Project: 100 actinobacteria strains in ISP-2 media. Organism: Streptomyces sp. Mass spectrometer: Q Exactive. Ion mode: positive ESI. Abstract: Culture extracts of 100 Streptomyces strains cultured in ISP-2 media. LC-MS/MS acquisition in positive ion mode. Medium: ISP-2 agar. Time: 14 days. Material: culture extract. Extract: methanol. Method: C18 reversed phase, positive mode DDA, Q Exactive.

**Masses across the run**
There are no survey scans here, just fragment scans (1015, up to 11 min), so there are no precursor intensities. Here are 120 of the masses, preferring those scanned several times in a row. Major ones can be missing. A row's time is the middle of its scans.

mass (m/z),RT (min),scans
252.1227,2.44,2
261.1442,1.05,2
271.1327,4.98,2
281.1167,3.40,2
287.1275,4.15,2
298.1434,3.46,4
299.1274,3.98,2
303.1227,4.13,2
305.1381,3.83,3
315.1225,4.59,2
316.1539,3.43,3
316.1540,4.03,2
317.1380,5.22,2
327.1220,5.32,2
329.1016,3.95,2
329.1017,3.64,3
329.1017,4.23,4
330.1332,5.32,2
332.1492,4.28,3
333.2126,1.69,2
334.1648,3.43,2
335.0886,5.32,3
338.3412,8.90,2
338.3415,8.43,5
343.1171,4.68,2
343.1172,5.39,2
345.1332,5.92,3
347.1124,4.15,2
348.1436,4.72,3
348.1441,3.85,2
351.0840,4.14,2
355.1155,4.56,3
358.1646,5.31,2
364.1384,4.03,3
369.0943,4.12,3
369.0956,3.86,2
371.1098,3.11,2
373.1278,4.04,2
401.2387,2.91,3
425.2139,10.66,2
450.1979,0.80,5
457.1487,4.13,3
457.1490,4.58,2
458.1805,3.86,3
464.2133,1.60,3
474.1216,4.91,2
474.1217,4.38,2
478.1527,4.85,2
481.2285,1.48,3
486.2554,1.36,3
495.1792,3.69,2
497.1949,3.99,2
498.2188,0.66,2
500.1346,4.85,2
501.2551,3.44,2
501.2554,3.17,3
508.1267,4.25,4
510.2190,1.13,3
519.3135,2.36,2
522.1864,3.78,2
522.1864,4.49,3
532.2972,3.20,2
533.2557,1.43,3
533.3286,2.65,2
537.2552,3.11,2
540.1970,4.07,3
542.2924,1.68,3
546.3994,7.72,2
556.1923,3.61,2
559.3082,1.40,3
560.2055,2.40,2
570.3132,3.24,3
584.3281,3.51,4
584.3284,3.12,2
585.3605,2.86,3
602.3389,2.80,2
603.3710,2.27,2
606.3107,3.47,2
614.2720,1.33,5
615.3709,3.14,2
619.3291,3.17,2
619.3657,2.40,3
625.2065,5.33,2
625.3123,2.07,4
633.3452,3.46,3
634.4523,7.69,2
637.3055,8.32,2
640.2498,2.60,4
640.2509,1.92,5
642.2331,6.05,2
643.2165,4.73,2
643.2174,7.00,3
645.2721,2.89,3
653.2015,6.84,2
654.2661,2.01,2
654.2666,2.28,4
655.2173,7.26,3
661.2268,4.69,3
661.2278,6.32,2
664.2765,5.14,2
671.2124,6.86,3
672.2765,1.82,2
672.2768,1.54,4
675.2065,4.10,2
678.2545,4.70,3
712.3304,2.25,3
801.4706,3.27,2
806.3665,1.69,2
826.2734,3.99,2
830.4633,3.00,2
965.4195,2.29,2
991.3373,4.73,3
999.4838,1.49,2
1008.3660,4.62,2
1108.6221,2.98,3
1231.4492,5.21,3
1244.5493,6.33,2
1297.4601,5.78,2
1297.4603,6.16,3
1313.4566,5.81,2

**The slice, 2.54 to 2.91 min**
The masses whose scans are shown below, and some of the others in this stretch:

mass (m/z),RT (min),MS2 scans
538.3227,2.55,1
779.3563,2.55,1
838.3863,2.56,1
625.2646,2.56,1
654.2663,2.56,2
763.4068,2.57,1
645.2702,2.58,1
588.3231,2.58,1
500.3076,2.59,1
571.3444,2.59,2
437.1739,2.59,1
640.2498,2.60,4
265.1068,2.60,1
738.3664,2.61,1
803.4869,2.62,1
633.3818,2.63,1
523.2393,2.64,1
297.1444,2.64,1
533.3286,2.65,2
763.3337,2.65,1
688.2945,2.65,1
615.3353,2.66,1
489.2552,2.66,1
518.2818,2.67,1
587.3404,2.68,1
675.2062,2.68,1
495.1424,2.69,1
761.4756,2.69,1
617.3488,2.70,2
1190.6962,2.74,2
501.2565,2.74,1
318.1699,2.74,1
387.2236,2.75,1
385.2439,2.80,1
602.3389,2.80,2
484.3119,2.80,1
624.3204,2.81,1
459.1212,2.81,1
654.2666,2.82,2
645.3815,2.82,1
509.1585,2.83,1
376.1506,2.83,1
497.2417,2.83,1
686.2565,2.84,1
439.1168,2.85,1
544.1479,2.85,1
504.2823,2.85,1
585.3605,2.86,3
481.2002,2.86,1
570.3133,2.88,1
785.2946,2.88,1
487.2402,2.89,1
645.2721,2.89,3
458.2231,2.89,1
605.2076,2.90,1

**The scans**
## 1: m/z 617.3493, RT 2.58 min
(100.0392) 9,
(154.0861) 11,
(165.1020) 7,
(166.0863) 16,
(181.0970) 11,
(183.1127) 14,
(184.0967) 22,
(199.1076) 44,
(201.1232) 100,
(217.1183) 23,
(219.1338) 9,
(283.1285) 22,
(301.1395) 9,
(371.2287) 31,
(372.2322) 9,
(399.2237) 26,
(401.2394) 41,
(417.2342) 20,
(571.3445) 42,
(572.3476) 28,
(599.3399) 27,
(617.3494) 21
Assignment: Tentatively O=C1CCC(=O)N(O)CCCCCNC(=O)CCC(=O)N(O)CCCCCN(O)C(=O)CCC(=O)N(O)CCCCCN1 or a related isomer (C27H48N6O10, [M+H]+). Estimated probability 0.52.
Peak formulas, by exact mass:
m/z 100.0392 C4H6NO2+
m/z 154.0861 C8H12NO2+
m/z 165.1020 C9H13N2O+
m/z 166.0863 C9H12NO2+
m/z 181.0970 C9H13N2O2+
m/z 183.1127 C9H15N2O2+
m/z 184.0967 C9H14NO3+
m/z 199.1076 C9H15N2O3+
m/z 201.1232 C9H17N2O3+
m/z 217.1183 C9H17N2O4+
m/z 219.1338 C9H19N2O4+
m/z 283.1285 C13H19N2O5+
m/z 417.2342 C18H33N4O7+
m/z 571.3445 C26H47N6O8+ loss of CH2O2
m/z 599.3399 C27H47N6O9+ loss of H2O
m/z 617.3494 precursor

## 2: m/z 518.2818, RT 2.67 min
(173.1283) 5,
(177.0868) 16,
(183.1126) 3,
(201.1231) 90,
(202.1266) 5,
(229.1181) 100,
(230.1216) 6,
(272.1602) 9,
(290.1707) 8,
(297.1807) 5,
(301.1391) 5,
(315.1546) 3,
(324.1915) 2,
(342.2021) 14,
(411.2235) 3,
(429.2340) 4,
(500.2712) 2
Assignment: Best ion formula, uncertain: C22H40N5O9+. Estimated probability 0.72.
Peak formulas, by exact mass:
m/z 173.1283 C8H17N2O2+
m/z 177.0868 C6H13N2O4+
m/z 201.1231 C9H17N2O3+
m/z 229.1181 C10H17N2O4+
m/z 272.1602 C12H22N3O4+
m/z 290.1707 C12H24N3O5+
m/z 297.1807 C15H25N2O4+
m/z 301.1391 C13H21N2O6+
m/z 342.2021 C16H28N3O5+
m/z 429.2340 C19H33N4O7+ loss of C3H7NO2

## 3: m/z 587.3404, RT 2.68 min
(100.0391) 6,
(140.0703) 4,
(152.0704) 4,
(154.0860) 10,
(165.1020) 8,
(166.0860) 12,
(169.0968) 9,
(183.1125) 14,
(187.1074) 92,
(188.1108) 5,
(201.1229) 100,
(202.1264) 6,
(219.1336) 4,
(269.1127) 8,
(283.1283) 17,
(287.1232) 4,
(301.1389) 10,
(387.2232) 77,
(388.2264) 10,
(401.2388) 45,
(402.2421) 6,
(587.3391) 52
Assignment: C26H46N6O9, seen as [M+H]+. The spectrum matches desmethylenylnocardamine, O=C1CCC(=O)N(O)CCCCCNC(=O)CCC(=O)N(O)CCCCNC(=O)CCC(=O)N(O)CCCCCN1 (MSI level 2).
Peak formulas, by exact mass:
m/z 100.0391 C4H6NO2+
m/z 140.0703 C7H10NO2+
m/z 152.0704 C8H10NO2+
m/z 154.0860 C8H12NO2+
m/z 165.1020 C9H13N2O+
m/z 166.0860 C9H12NO2+
m/z 169.0968 C8H13N2O2+
m/z 183.1125 C9H15N2O2+
m/z 187.1074 C8H15N2O3+
m/z 201.1229 C9H17N2O3+
m/z 219.1336 C9H19N2O4+
m/z 269.1127 C12H17N2O5+
m/z 283.1283 C13H19N2O5+
m/z 287.1232 C12H19N2O6+
m/z 301.1389 C13H21N2O6+
m/z 387.2232 C17H31N4O6+
m/z 401.2388 C18H33N4O6+
m/z 587.3391 precursor

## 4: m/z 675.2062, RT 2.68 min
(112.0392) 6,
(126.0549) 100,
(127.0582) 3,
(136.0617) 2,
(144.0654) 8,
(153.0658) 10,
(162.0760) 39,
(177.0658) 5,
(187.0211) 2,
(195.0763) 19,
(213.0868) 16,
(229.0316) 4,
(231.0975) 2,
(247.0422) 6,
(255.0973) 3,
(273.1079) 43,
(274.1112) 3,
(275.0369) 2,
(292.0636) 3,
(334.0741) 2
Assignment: By mass alone: 153.0658 C7H9N2O2+, 144.0654 C6H10NO3+, 126.0549 C6H8NO2+, 112.0392 C5H6NO2+.

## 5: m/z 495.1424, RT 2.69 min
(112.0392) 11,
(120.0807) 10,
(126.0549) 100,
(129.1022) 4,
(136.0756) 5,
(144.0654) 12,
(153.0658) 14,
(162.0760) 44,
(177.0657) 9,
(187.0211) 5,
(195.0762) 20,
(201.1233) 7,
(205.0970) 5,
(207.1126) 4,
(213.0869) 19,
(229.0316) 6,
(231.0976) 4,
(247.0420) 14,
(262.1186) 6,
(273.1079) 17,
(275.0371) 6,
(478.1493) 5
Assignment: Tentative formulas, best first: C22H27N2O9S+ 0.26. By mass alone: 162.0760 C6H12NO4+, 153.0658 C7H9N2O2+, 144.0654 C6H10NO3+, 136.0756 C8H10NO+, 126.0549 C6H8NO2+, 120.0807 C8H10N+, 112.0392 C5H6NO2+.

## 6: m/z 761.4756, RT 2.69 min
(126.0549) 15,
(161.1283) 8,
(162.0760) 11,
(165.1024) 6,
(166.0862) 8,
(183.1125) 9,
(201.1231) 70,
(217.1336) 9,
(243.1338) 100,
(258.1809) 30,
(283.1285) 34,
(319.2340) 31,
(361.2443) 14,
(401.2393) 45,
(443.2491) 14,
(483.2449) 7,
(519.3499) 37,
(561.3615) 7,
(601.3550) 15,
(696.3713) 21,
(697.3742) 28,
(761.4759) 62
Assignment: Tentatively CC(=O)N(O)CCCCCNC(=O)CCC(=O)N(O)CCCCCNC(=O)CCC(=O)N(O)CCCCCNC(=O)CCC(=O)N(O)CCCCCN (C34H64N8O11, [M+H]+). Estimated probability 0.68.
Chance of each structure for C34H64N8O11 [M+H]+:
CC(=O)N(O)CCCCCNC(=O)CCC(=O)N(O)CCCCCNC(=O)CCC(=O)N(O)CCCCCNC(=O)CCC(=O)N(O)CCCCCN 0.68
NCCCCCN(O)C(=O)CCC(=O)NCCCCCN(O)C(=O)CCC(=O)NCCCCCN(O)C(=O)CCC(=O)NCCCCCNC(=O)CO 0.05
none of these 0.27
Peak formulas, by exact mass:
m/z 126.0549 C6H8NO2+
m/z 161.1283 C7H17N2O2+
m/z 162.0760 C6H12NO4+
m/z 165.1024 C9H13N2O+
m/z 166.0862 C9H12NO2+
m/z 183.1125 C9H15N2O2+
m/z 201.1231 C9H17N2O3+
m/z 217.1336 C13H17N2O+
m/z 243.1338 C11H19N2O4+
m/z 258.1809 C12H24N3O3+
m/z 283.1285 C13H19N2O5+
m/z 483.2449 C22H35N4O8+
m/z 519.3499 C23H47N6O7+
m/z 761.4759 precursor

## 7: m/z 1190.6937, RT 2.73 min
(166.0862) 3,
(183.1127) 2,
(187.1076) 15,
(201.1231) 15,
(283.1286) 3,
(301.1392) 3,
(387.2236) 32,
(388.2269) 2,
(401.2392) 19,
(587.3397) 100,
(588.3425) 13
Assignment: Comes out with scan 3, and together they fit one molecule, C26H46N6O9, as [M+H]+ there and [2M+NH4]+ here. The ion is then C52H96N13O18+.

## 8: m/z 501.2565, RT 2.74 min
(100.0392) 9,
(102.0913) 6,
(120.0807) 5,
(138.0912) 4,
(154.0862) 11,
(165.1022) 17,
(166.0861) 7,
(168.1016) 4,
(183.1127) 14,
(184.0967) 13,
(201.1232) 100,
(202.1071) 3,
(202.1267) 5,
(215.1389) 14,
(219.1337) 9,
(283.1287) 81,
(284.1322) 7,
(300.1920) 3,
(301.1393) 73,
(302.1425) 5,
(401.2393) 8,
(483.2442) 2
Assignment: Ion C22H37N4O9+, likely [M+H]+ of C22H36N4O9; structure open. Estimated probability 0.88.
Chance of each structure for C22H36N4O9 [M+H]+:
O=C1CCC(=O)OC(=O)CCC(=O)N(O)CCCCCNC(=O)CCC(=O)N(O)CCCCCN1 (in silico) 0.16
none of these 0.84
Peak formulas, by exact mass:
m/z 100.0392 C4H6NO2+
m/z 102.0913 C5H12NO+
m/z 120.0807 C8H10N+
m/z 154.0862 C8H12NO2+
m/z 165.1022 C9H13N2O+
m/z 166.0861 C9H12NO2+
m/z 183.1127 C9H15N2O2+
m/z 184.0967 C9H14NO3+
m/z 201.1232 C9H17N2O3+
m/z 215.1389 C10H19N2O3+
m/z 219.1337 C9H19N2O4+
m/z 283.1287 C13H19N2O5+
m/z 301.1393 C13H21N2O6+
m/z 401.2393 C18H33N4O6+

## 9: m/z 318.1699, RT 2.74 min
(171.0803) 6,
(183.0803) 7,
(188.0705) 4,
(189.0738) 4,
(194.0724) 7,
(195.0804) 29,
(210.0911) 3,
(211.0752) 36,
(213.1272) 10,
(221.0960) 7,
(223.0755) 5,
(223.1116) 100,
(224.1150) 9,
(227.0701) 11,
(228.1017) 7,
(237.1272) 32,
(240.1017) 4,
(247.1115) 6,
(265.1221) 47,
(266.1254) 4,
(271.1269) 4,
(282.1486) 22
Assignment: Best ion formula, uncertain: C18H24NO4+. Estimated probability 0.82.
Peak formulas, by exact mass:
m/z 171.0803 C12H11O+
m/z 183.0803 C13H11O+
m/z 188.0705 C11H10NO2+
m/z 213.1272 C15H17O+
m/z 221.0960 C16H13O+
m/z 223.0755 C15H11O2+
m/z 223.1116 C16H15O+
m/z 228.1017 C14H14NO2+ loss of C4H10O2
m/z 237.1272 C17H17O+
m/z 247.1115 C18H15O+
m/z 265.1221 C18H17O2+ loss of 2 H2O + NH3
m/z 282.1486 C18H20NO2+ loss of 2 H2O

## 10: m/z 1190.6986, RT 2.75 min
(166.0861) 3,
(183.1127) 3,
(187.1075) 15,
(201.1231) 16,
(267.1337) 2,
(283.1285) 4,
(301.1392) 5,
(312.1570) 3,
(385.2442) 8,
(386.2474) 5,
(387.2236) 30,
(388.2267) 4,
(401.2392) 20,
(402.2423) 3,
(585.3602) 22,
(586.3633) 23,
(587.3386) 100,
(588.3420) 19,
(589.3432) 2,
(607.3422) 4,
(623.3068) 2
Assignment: Comes out with scan 3, and together they fit one molecule, C26H46N6O9, as [M+H]+ there and [2M+NH4]+ here. That would make the ion C52H96N13O18+.

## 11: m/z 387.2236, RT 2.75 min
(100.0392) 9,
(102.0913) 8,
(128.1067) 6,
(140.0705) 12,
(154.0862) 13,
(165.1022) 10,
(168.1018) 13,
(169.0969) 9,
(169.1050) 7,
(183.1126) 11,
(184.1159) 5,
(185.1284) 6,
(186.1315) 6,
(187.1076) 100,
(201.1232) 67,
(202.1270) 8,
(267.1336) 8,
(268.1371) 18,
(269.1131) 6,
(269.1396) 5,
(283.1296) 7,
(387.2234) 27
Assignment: Tentatively Avaroferrin, O=C1CCC(=O)N(O)CCCCCNC(=O)CCC(=O)N(O)CCCCN1 or a related isomer (C17H30N4O6, [M+H]+). Estimated probability 0.52.
Chance of each structure for C17H30N4O6 [M+H]+:
Avaroferrin, O=C1CCC(=O)N(O)CCCCCNC(=O)CCC(=O)N(O)CCCCN1 0.41
none of these 0.59
Peak formulas, by exact mass:
m/z 100.0392 C4H6NO2+
m/z 102.0913 C5H12NO+
m/z 128.1067 C7H14NO+
m/z 140.0705 C7H10NO2+
m/z 154.0862 C8H12NO2+
m/z 165.1022 C9H13N2O+
m/z 168.1018 C9H14NO2+
m/z 169.0969 C8H13N2O2+
m/z 183.1126 C9H15N2O2+
m/z 185.1284 C9H17N2O2+
m/z 187.1076 C8H15N2O3+
m/z 201.1232 C9H17N2O3+
m/z 267.1336 C13H19N2O4+
m/z 269.1131 C12H17N2O5+
m/z 283.1296 C13H19N2O5+
m/z 387.2234 precursor

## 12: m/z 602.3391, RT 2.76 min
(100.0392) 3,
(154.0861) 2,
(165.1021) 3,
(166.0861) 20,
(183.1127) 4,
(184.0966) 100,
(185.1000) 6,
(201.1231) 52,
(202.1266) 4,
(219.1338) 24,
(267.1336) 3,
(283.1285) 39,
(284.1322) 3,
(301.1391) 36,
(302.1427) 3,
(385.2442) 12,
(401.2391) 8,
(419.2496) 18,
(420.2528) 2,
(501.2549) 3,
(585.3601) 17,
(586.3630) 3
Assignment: Tentatively O=C1CCC(=O)N(O)CCCCCNC(=O)CCC(=O)N(O)CCCCCOC(=O)CCC(=O)N(O)CCCCCN1 or a related isomer (C27H47N5O10, [M+H]+). Estimated probability 0.51.
Chance of each structure for C27H47N5O10 [M+H]+:
O=C1CCC(=O)N(O)CCCCCNC(=O)CCC(=O)N(O)CCCCCOC(=O)CCC(=O)N(O)CCCCCN1 0.28
none of these 0.72
Peak formulas, by exact mass:
m/z 166.0861 C9H12NO2+
m/z 183.1127 C9H15N2O2+
m/z 184.0966 C9H14NO3+
m/z 201.1231 C9H17N2O3+
m/z 219.1338 C9H19N2O4+
m/z 283.1285 C13H19N2O5+
m/z 301.1391 C13H21N2O6+
m/z 419.2496 C18H35N4O7+

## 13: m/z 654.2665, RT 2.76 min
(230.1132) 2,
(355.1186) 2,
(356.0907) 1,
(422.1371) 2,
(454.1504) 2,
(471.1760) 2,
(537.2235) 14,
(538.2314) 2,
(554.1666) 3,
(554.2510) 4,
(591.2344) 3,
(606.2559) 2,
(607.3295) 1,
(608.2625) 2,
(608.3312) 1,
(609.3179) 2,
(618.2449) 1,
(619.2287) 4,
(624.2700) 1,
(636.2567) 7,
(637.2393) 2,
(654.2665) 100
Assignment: Tentative formulas, best first: C36H41NNaO9+ 0.50. The first would be C36H41NO9 as [M+Na]+. Under C36H41NNaO9+: assigned ions: 637.2393 C36H38NaO9+, 636.2567 C36H39NNaO8+, 608.2625 C35H39NNaO7+, 591.2344 C35H36NaO7+, 537.2235 C32H34NaO6+, 471.1760 C27H28NaO6+, 454.1504 C24H24NO8+, 356.0907 C22H14NO4+, 355.1186 C20H19O6+. Losses from the precursor: NH3 to 637.2393, H2O to 636.2567, H2O + NH3 to 619.2287, CH2O2 to 608.2625.

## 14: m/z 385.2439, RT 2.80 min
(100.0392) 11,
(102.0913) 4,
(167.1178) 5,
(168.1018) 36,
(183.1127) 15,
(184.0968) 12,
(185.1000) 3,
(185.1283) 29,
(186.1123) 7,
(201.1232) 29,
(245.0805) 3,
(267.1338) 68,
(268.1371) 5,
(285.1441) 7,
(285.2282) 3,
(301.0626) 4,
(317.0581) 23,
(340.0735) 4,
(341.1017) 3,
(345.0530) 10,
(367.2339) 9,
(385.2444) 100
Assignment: The ion is C18H33N4O5+. Possibly formed in the source. Estimated probability 0.98.
Peak formulas, by exact mass:
m/z 100.0392 C4H6NO2+
m/z 102.0913 C5H12NO+
m/z 167.1178 C9H15N2O+
m/z 168.1018 C9H14NO2+
m/z 183.1127 C9H15N2O2+
m/z 184.0968 C9H14NO3+
m/z 185.1283 C9H17N2O2+
m/z 186.1123 C9H16NO3+
m/z 201.1232 C9H17N2O3+
m/z 267.1338 C13H19N2O4+
m/z 285.1441 C13H21N2O5+
m/z 285.2282 C14H29N4O2+
m/z 367.2339 C18H31N4O4+ loss of H2O
m/z 385.2444 precursor

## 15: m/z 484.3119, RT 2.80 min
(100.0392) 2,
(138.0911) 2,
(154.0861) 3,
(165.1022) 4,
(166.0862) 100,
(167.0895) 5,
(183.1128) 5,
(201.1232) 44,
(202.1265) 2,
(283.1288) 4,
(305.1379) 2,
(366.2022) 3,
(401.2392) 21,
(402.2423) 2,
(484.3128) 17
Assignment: Ion C23H42N5O6+, likely [M+H]+ of C23H41N5O6; structure open. Estimated probability 0.80.
Peak formulas, by exact mass:
m/z 166.0862 C9H12NO2+
m/z 183.1128 C9H15N2O2+
m/z 201.1232 C9H17N2O3+
m/z 283.1288 C13H19N2O5+
m/z 401.2392 C18H33N4O6+ loss of C5H9N
m/z 484.3128 precursor

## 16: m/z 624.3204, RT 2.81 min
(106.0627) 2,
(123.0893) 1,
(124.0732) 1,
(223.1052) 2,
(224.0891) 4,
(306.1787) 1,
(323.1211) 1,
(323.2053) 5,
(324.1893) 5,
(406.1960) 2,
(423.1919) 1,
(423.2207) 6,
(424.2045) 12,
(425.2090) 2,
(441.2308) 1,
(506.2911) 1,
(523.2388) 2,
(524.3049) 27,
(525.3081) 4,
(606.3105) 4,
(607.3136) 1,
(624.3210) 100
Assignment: Comes out with scan 12, and together they fit one molecule, C27H47N5O10, as [M+H]+ there and [M+Na]+ here. The ion is then C27H47N5NaO10+.
Chance of each structure for C27H47N5O10 [M+Na]+:
O=C1CCC(=O)N(O)CCCCCNC(=O)CCC(=O)N(O)CCCCCOC(=O)CCC(=O)N(O)CCCCCN1 0.46
none of these 0.54
Peak formulas, by exact mass:
m/z 106.0627 C5H9NNa+
m/z 223.1052 C9H16N2NaO3+
m/z 224.0891 C9H15NNaO4+
m/z 324.1893 C14H27N3NaO4+
m/z 524.3049 C23H43N5NaO7+
m/z 606.3105 C27H45N5NaO9+ loss of H2O
m/z 624.3210 precursor

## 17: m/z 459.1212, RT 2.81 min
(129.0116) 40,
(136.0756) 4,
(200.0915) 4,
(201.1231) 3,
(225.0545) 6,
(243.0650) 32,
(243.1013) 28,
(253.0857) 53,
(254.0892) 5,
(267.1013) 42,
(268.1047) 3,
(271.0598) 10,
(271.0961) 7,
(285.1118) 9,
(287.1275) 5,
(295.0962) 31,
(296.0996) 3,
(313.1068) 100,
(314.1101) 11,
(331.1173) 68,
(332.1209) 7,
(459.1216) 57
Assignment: Tentative formulas, best first: C22H23N2O7S+ 0.53. The first would be C22H22N2O7S as [M+H]+. Under C22H23N2O7S+: fragments: 331.1173 C18H19O6+, 287.1275 C17H19O4+, 136.0756 C8H10NO+, 129.0116 C4H5N2OS+.

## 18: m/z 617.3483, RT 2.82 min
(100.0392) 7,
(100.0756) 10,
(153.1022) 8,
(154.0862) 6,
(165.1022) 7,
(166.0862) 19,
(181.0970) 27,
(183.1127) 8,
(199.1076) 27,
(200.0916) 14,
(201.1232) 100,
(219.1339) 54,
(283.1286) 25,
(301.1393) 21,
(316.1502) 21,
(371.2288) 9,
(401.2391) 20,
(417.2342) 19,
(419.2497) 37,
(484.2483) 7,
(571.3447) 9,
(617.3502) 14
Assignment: Tentatively O=C1CCC(=O)N(O)CCCCCNC(=O)CCC(=O)N(O)CCCCCN(O)C(=O)CCC(=O)N(O)CCCCCN1 or a related isomer (C27H48N6O10, [M+H]+). Estimated probability 0.52.
Peak formulas, by exact mass:
m/z 100.0392 C4H6NO2+
m/z 100.0756 C5H10NO+
m/z 153.1022 C8H13N2O+
m/z 154.0862 C8H12NO2+
m/z 165.1022 C9H13N2O+
m/z 166.0862 C9H12NO2+
m/z 181.0970 C9H13N2O2+
m/z 183.1127 C9H15N2O2+
m/z 199.1076 C9H15N2O3+
m/z 200.0916 C9H14NO4+
m/z 201.1232 C9H17N2O3+
m/z 219.1339 C9H19N2O4+
m/z 283.1286 C13H19N2O5+
m/z 316.1502 C13H22N3O6+
m/z 417.2342 C18H33N4O7+
m/z 419.2497 C18H35N4O7+
m/z 571.3447 C26H47N6O8+ loss of CH2O2
m/z 617.3502 precursor

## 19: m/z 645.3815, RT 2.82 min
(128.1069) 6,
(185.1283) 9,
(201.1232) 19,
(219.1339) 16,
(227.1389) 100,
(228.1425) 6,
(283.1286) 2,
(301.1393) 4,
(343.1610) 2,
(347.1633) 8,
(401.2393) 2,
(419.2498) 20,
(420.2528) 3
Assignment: Ion C29H53N6O10+, likely [M+H]+ of C29H52N6O10; structure open. Estimated probability 0.97. Likely class: Fatty Acyls.
Chance of each structure for C29H52N6O10 [M+H]+:
CC(=O)NCCCCCNC(=O)CCC(=O)N(O)CCCCCNC(=O)CCC(=O)N(O)CCCCCNC(=O)CCC(=O)O (in silico) 0.22
CC(=O)N(O)CCCCCNC(=O)CCC(=O)N(O)CCCCCNC(=O)CCC(=O)N(O)CCCCCNC(=O)CCC=O 0.05
none of these 0.73
Peak formulas, by exact mass:
m/z 128.1069 C7H14NO+
m/z 185.1283 C9H17N2O2+
m/z 201.1232 C9H17N2O3+
m/z 219.1339 C9H19N2O4+
m/z 227.1389 C11H19N2O3+
m/z 347.1633 C23H23O3+
m/z 419.2498 C18H35N4O7+

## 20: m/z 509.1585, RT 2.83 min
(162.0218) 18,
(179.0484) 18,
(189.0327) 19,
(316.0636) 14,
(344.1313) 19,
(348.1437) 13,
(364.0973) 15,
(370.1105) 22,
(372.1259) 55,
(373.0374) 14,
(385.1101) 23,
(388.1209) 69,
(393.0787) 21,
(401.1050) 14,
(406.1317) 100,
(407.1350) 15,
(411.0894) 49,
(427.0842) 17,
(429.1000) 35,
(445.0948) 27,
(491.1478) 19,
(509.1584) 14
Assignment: Tentative formulas, best first: C23H29N2O9S+ 0.63. The first would be C23H28N2O9S as [M+H]+. Under C23H29N2O9S+: assigned ions: 491.1478 C23H27N2O8S+, 445.0948 C22H21O8S+, 429.1000 C22H21O7S+, 427.0842 C22H19O7S+, 411.0894 C22H19O6S+, 406.1317 C20H24NO6S+, 401.1050 C21H21O6S+, 393.0787 C22H17O5S+, 388.1209 C20H22NO5S+, 385.1101 C21H21O5S+, 372.1259 C20H22NO4S+, 370.1105 C20H20NO4S+, 348.1437 C18H22NO6+, 344.1313 C19H22NO3S+, 316.0636 C16H14NO4S+, 162.0218 C5H8NO3S+. Losses from the precursor: H2O to 491.1478.

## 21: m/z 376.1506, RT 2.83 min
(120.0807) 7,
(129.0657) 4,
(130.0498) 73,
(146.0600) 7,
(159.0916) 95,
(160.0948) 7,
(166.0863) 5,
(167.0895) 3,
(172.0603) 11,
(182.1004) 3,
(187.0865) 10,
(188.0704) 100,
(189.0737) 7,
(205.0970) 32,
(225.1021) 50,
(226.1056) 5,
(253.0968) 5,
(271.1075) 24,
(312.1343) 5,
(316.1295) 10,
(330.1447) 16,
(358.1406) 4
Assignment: Ion C18H22N3O6+, likely [M+H]+ of C18H21N3O6; structure open. Estimated probability 0.97.
Chance of each structure for C18H21N3O6 [M+H]+:
CC(=O)NC(CCC(=O)NC(Cc1c[nH]c2ccccc12)C(=O)O)C(=O)O (in silico) 0.22
none of these 0.78
Peak formulas, by exact mass:
m/z 120.0807 C8H10N+
m/z 130.0498 C5H8NO3+
m/z 146.0600 C9H8NO+
m/z 159.0916 C10H11N2+
m/z 166.0863 C9H12NO2+
m/z 172.0603 C7H10NO4+
m/z 187.0865 C11H11N2O+
m/z 188.0704 C11H10NO2+
m/z 205.0970 C11H13N2O2+
m/z 225.1021 C14H13N2O+
m/z 253.0968 C15H13N2O2+
m/z 271.1075 C15H15N2O3+
m/z 312.1343 C17H18N3O3+ loss of CH2O2 + H2O
m/z 316.1295 C16H18N3O4+ loss of C2H4O2
m/z 330.1447 C17H20N3O4+ loss of CH2O2
m/z 358.1406 C18H20N3O5+ loss of H2O

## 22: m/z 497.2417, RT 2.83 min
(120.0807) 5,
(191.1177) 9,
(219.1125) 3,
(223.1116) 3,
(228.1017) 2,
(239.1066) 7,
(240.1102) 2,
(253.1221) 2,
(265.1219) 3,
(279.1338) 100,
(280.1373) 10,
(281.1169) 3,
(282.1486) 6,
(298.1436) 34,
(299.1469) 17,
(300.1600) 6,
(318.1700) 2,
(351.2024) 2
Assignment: Tentative formulas, best first: C23H37N4O6S+ 0.11. By mass alone: 120.0807 C8H10N+.

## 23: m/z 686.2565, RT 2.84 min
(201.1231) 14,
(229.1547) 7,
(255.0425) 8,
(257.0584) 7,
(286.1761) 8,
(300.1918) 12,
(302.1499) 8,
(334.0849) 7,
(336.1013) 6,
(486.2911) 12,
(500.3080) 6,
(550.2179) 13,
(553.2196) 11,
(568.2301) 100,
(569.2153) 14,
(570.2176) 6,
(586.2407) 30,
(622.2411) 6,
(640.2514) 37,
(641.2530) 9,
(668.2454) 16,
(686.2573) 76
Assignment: Losses from the precursor: H2O to 668.2454, CH2O2 to 640.2514.

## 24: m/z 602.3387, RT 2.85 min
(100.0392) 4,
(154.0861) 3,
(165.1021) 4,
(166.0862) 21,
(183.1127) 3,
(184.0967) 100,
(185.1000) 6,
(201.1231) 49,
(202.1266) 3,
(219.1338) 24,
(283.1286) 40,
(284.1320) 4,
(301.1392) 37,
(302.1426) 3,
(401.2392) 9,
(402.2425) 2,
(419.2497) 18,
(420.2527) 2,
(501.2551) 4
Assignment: Tentatively O=C1CCC(=O)N(O)CCCCCNC(=O)CCC(=O)N(O)CCCCCOC(=O)CCC(=O)N(O)CCCCCN1 or a related isomer (C27H47N5O10, [M+H]+). Estimated probability 0.52.
Chance of each structure for C27H47N5O10 [M+H]+:
O=C1CCC(=O)N(O)CCCCCNC(=O)CCC(=O)N(O)CCCCCOC(=O)CCC(=O)N(O)CCCCCN1 0.28
none of these 0.72
Peak formulas, by exact mass:
m/z 166.0862 C9H12NO2+
m/z 184.0967 C9H14NO3+
m/z 201.1231 C9H17N2O3+
m/z 219.1338 C9H19N2O4+
m/z 283.1286 C13H19N2O5+
m/z 301.1392 C13H21N2O6+
m/z 419.2497 C18H35N4O7+

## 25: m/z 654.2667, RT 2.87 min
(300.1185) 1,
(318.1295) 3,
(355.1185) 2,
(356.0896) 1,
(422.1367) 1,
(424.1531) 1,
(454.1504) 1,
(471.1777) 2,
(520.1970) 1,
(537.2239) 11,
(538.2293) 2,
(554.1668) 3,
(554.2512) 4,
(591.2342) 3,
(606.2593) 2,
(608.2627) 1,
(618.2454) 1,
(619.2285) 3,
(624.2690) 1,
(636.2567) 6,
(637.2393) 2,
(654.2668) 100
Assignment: Tentative formulas, best first: C33H40N3O11+ 0.16. Losses from the precursor: NH3 to 637.2393, H2O to 636.2567, H2O + NH3 to 619.2285, CH2O2 to 608.2627.

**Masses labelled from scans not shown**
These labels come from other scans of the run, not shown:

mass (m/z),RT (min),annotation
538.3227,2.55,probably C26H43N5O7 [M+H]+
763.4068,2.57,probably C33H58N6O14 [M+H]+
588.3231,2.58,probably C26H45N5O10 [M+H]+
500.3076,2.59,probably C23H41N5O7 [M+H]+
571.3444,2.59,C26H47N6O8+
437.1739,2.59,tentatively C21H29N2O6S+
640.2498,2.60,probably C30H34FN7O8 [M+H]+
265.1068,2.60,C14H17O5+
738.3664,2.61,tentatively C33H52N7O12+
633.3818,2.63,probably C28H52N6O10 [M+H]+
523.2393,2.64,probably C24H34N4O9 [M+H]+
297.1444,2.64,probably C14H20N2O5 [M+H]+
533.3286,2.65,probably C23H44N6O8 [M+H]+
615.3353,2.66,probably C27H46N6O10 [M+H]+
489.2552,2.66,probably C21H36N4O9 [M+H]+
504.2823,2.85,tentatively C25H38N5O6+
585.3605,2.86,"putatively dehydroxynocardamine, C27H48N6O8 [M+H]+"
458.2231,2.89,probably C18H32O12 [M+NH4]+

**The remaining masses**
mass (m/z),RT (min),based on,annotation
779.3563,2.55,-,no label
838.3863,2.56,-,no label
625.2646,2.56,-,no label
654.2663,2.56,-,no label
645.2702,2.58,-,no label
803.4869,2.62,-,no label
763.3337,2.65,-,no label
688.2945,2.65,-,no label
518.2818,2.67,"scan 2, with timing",probably [M+NH4]+ of the molecule that gives 501.2565 (C22H36N4O9)
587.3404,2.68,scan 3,"putatively desmethylenylnocardamine, C26H46N6O9 [M+H]+"
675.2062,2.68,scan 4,no label
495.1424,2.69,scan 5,no label
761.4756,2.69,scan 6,"tentatively CC(=O)N(O)CCCCCNC(=O)CCC(=O)N(O)CCCCCNC(=O)CCC(=O)N(O)CCCCCNC(=O)CCC(=O)N(O)CCCCCN, C34H64N8O11 [M+H]+"
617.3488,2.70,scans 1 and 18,"tentatively O=C1CCC(=O)N(O)CCCCCNC(=O)CCC(=O)N(O)CCCCCN(O)C(=O)CCC(=O)N(O)CCCCCN1 or an isomer, C27H48N6O10 [M+H]+"
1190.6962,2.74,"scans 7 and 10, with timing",probably [2M+NH4]+ of the molecule that gives 587.3404 (putatively desmethylenylnocardamine)
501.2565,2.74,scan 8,probably C22H36N4O9 [M+H]+
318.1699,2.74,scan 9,tentatively C18H24NO4+
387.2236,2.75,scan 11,"tentatively Avaroferrin or an isomer, C17H30N4O6 [M+H]+"
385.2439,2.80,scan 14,C18H33N4O5+
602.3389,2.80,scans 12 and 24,"tentatively O=C1CCC(=O)N(O)CCCCCNC(=O)CCC(=O)N(O)CCCCCOC(=O)CCC(=O)N(O)CCCCCN1 or an isomer, C27H47N5O10 [M+H]+"
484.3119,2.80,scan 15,probably C23H41N5O6 [M+H]+
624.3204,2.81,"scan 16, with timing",probably [M+Na]+ of the molecule that gives 602.3389 (C27H47N5O10)
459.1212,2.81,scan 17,no label
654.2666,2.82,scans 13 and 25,no label
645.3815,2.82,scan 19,probably C29H52N6O10 [M+H]+
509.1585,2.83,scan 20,no label
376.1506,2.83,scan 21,probably C18H21N3O6 [M+H]+
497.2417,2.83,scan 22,no label
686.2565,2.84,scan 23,no label
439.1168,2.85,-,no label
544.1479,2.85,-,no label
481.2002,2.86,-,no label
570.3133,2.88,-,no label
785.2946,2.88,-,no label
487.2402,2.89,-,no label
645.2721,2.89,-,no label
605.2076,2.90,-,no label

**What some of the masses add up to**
- At 2.68 min, 2 masses probably come from one molecule, putatively desmethylenylnocardamine (C26H46N6O9): 587.3404 [M+H]+ and 1190.6962 [2M+NH4]+.
- At 2.74 min, 2 masses probably come from one molecule, C22H36N4O9: 501.2565 [M+H]+ and 518.2818 [M+NH4]+.
- At 2.80 min, 2 masses probably come from one molecule, tentatively O=C1CCC(=O)N(O)CCCCCNC(=O)CCC(=O)N(O)CCCCCOC(=O)CCC(=O)N(O)CCCCCN1 or an isomer (C27H47N5O10): 602.3389 [M+H]+ and 624.3204 [M+Na]+.